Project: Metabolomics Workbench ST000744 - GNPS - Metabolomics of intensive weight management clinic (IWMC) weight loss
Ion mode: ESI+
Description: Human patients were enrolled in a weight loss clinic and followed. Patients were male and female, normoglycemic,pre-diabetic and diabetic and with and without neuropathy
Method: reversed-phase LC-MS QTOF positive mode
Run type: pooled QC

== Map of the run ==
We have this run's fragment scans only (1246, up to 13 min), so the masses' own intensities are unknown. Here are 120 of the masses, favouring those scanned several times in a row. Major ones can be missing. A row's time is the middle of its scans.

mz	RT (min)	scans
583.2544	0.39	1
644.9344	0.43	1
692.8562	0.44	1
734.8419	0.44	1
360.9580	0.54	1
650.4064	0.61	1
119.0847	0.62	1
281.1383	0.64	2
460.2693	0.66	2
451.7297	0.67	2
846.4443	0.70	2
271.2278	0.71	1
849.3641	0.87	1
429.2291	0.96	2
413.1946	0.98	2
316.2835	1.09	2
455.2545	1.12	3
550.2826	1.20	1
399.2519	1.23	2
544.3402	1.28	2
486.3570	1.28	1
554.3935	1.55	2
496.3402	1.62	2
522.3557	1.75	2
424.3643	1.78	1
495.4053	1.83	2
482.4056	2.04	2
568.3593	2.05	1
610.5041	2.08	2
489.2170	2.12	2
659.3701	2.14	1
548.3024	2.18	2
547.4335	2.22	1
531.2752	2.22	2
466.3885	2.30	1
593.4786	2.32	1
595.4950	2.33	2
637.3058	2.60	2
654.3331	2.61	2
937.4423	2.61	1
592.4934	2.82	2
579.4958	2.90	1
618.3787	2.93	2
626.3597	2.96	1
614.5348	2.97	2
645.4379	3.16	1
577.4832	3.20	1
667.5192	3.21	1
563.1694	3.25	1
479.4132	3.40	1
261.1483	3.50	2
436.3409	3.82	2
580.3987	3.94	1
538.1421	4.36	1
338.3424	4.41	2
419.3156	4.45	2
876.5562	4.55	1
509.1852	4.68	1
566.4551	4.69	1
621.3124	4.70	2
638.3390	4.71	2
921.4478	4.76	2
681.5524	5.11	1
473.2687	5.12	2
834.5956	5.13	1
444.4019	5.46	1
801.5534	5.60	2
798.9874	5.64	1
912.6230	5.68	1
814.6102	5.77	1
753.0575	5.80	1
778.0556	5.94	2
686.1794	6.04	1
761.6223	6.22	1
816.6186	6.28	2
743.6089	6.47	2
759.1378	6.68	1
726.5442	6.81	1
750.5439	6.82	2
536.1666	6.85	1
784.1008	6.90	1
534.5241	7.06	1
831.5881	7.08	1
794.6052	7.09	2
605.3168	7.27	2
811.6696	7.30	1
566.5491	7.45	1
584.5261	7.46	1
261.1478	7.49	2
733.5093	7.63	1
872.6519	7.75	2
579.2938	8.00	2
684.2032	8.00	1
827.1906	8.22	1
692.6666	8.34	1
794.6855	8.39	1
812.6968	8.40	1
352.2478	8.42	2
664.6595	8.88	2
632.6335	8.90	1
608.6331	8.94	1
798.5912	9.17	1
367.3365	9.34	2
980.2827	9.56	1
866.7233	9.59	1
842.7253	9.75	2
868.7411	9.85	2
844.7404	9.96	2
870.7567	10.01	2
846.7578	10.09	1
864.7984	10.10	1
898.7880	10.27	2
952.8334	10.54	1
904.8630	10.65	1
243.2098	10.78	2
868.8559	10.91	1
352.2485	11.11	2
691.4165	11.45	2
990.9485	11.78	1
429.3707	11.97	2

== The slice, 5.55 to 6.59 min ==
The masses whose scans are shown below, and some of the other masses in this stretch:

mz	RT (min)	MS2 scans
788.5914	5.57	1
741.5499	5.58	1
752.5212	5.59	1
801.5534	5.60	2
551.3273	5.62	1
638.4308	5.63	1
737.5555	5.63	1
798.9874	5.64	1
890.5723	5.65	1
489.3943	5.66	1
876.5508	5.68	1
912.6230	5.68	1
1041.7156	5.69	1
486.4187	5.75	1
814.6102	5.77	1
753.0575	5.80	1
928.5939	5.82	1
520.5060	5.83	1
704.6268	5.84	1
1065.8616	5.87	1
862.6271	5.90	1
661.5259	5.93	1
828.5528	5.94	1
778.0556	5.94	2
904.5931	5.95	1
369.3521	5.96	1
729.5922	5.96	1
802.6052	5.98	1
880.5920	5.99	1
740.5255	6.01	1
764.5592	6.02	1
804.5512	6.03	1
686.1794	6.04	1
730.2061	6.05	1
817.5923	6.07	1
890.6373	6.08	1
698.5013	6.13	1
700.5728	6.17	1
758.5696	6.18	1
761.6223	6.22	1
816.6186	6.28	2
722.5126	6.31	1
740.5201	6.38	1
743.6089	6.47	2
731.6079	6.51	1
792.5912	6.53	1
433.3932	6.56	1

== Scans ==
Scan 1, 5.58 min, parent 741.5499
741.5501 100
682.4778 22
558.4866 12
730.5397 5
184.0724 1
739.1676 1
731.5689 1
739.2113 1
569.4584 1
C39H79N2NaO7P+; most likely C39H79N2O7P as [M+Na]+. No structure assigned. Estimated probability 0.96. Likely class: Sphingolipids.
Assigned peaks: 741.5501 precursor; 682.4778 C36H70NNaO7P+ (loss of C3H9N)

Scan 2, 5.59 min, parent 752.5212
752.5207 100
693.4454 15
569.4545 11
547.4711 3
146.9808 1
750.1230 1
C40H76NNaO8P+; most likely C40H76NO8P as [M+Na]+. No structure assigned. Estimated probability 0.98. Likely class: Glycerophospholipids.
Assigned peaks: 752.5207 precursor; 693.4454 C37H67NaO8P+ (loss of C3H9N); 146.9808 C2H5NaO4P+

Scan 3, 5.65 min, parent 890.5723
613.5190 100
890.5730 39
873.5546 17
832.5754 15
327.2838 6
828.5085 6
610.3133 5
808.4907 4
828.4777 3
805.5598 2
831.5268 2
[M+NH4]+ of PI 37:4, C46H81O13P (rule-based lipid annotation).
Assigned peaks: 890.5730 precursor; 808.4907 C40H75NO13P+ (loss of C6H10); 613.5190 C40H69O4+

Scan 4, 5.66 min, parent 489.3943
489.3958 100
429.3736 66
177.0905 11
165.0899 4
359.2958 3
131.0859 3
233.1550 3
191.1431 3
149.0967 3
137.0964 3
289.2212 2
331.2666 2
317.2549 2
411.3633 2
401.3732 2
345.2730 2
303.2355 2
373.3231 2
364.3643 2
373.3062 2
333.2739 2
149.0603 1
The ion is C31H53O4+. Estimated probability 0.98.
Assigned peaks: 489.3958 precursor; 429.3736 C29H49O2+ (loss of C2H4O2); 191.1431 C13H19O+; 177.0905 C11H13O2+; 165.0899 C10H13O2+; 131.0859 C10H11+

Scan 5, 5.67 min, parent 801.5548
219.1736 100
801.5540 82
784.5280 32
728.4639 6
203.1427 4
[M+NH4]+ of C48H69N3O6; best candidate, uncertain: Irganox 3114, CC(C)(C)c1cc(Cn2c(=O)n(Cc3cc(C(C)(C)C)c(O)c(C(C)(C)C)c3)c(=O)n(Cc3cc(C(C)(C)C)c(O)c(C(C)(C)C)c3)c2=O)cc(C(C)(C)C)c1O. Estimated probability 0.66.
Structure candidates for C48H69N3O6 [M+NH4]+, most likely first: Irganox 3114, CC(C)(C)c1cc(Cn2c(=O)n(Cc3cc(C(C)(C)C)c(O)c(C(C)(C)C)c3)c(=O)n(Cc3cc(C(C)(C)C)c(O)c(C(C)(C)C)c3)c2=O)cc(C(C)(C)C)c1O, p=0.66; not listed, p=0.34
Assigned peaks: 801.5540 precursor; 784.5280 C48H70N3O6+ (loss of NH3); 728.4639 C44H62N3O6+ (loss of C4H11N); 219.1736 C15H23O+; 203.1427 C14H19O+

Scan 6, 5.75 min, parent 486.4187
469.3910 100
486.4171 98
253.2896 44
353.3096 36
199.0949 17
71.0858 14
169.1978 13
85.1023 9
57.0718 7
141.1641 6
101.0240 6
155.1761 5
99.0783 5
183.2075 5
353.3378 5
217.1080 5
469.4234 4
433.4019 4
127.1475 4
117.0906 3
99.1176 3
Tentative composition C28H56NO5+. A better scan would help confirm this.

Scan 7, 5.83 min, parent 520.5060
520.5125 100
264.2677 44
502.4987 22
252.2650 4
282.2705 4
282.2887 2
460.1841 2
Formula: undetermined. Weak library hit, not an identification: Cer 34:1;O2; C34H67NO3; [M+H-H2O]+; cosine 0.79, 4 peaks.

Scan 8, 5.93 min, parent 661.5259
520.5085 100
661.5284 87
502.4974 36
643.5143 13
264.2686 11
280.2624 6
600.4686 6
Probably PE-Cer 34:1;O2, C36H73N2O6P, as [M+H]+. Estimated probability 0.73.
Assigned peaks: 661.5284 precursor; 643.5143 C36H72N2O5P+ (loss of H2O); 520.5085 C34H66NO2+; 502.4974 C34H64NO+; 280.2624 C18H34NO+; 264.2686 C18H34N+

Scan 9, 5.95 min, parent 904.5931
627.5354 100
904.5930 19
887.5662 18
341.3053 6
The ion is C47H87NO13P+. Estimated probability 0.99. Likely class: Glycerophospholipids.
Assigned peaks: 904.5930 precursor; 887.5662 C47H84O13P+ (loss of NH3); 341.3053 C21H41O3+

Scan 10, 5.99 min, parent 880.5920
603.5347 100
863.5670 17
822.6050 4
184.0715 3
[M+NH4]+ of PI 36:2, C45H83O13P (rule-based lipid annotation).
Assigned peaks: 863.5670 C45H84O13P+ (loss of NH3); 603.5347 C39H71O4+

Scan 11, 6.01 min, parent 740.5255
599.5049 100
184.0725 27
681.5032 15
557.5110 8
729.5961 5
The ion is C41H75NO8P+. Estimated probability 0.99. Likely class: Glycerophospholipids.
Assigned peaks: 599.5049 C39H67O4+; 557.5110 C34H69O5+; 184.0725 C5H15NO4P+

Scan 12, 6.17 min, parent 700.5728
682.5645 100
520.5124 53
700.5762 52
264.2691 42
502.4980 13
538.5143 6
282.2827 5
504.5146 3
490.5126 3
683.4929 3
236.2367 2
hexosylceramide; HexCer 18:1;O2/16:0; C40H77NO8; [M+H]+.
Assigned peaks: 700.5762 precursor; 502.4980 C34H64NO+; 264.2691 C18H34N+

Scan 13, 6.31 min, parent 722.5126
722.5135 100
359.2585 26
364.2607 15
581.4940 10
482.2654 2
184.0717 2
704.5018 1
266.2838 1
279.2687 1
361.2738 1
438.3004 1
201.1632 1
The ion is C41H73NO7P+. Estimated probability 1.00. Likely class: Glycerophospholipids.
Assigned peaks: 722.5135 precursor; 704.5018 C41H71NO6P+ (loss of H2O); 581.4940 C39H65O3+; 482.2654 C25H41NO6P+; 359.2585 C23H35O3+; 279.2687 C19H35O+; 266.2838 C18H36N+

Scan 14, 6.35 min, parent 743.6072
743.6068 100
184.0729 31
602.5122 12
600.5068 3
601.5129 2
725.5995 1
Fragments are those of a sphingomyelin. Mass fits SM 37:2;O2, C42H83N2O6P, as [M+H]+.
Assigned peaks: 743.6068 precursor; 184.0729 C5H15NO4P+

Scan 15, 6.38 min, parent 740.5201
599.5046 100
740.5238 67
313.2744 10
The ion is C41H75NO8P+. Estimated probability 1.00. Likely class: Glycerophospholipids.
Assigned peaks: 740.5238 precursor; 599.5046 C39H67O4+; 313.2744 C19H37O3+

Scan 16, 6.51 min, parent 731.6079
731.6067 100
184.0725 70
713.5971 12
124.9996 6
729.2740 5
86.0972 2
sphingomyelin; SM 36:1;O2; C41H83N2O6P; [M+H]+.
Assigned peaks: 731.6067 precursor; 713.5971 C41H82N2O5P+ (loss of H2O); 184.0725 C5H15NO4P+; 124.9996 C2H6O4P+

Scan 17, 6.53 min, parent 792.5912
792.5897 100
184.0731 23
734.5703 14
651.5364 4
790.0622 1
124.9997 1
Level 3: PC O-38:6 | C46H82NO7P | [M+H]+.
Assigned peaks: 792.5897 precursor; 651.5364 C43H71O4+; 184.0731 C5H15NO4P+

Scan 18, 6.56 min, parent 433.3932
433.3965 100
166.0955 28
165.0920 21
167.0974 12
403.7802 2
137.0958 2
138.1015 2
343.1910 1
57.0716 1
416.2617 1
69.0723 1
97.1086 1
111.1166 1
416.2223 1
Low-mass fragments fit 138.1015 C7H12N3+, 137.0958 C9H13O+. Formula: undetermined. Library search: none.

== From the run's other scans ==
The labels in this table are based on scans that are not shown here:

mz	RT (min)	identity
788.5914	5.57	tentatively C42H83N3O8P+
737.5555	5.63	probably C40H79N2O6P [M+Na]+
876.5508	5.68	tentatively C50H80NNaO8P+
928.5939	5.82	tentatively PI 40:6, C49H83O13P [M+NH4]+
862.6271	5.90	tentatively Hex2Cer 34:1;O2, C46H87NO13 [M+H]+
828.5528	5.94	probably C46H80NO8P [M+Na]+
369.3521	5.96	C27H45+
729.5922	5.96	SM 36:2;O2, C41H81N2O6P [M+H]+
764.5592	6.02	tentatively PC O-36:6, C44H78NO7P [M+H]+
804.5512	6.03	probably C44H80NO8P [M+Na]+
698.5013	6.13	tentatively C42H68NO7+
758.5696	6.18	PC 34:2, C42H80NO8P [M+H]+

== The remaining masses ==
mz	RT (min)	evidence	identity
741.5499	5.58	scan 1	probably C39H79N2O7P [M+Na]+
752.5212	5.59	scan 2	probably C40H76NO8P [M+Na]+
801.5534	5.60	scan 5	tentatively Irganox 3114, C48H69N3O6 [M+NH4]+, usually a lab contaminant
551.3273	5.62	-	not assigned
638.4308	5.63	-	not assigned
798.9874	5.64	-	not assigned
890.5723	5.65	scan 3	PI 37:4, C46H81O13P [M+NH4]+
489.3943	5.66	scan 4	C31H53O4+
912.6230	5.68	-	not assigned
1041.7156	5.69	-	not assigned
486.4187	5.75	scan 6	tentatively C28H56NO5+
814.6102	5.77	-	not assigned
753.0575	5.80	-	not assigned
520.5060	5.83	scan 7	not assigned
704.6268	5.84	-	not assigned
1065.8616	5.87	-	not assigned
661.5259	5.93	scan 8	likely PE-Cer 34:1;O2, C36H73N2O6P [M+H]+
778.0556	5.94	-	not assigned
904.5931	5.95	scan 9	C47H87NO13P+
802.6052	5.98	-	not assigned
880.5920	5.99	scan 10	PI 36:2, C45H83O13P [M+NH4]+
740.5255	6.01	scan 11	C41H75NO8P+
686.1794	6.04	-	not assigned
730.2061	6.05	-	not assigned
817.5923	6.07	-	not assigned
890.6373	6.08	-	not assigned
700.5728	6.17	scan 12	HexCer 18:1;O2/16:0, C40H77NO8 [M+H]+
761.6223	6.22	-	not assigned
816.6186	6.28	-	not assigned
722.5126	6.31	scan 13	C41H73NO7P+
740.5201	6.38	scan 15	C41H75NO8P+
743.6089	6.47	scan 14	SM 37:2;O2, C42H83N2O6P [M+H]+
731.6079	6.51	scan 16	SM 36:1;O2, C41H83N2O6P [M+H]+
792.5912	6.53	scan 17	PC O-38:6, C46H82NO7P [M+H]+
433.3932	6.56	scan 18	not assigned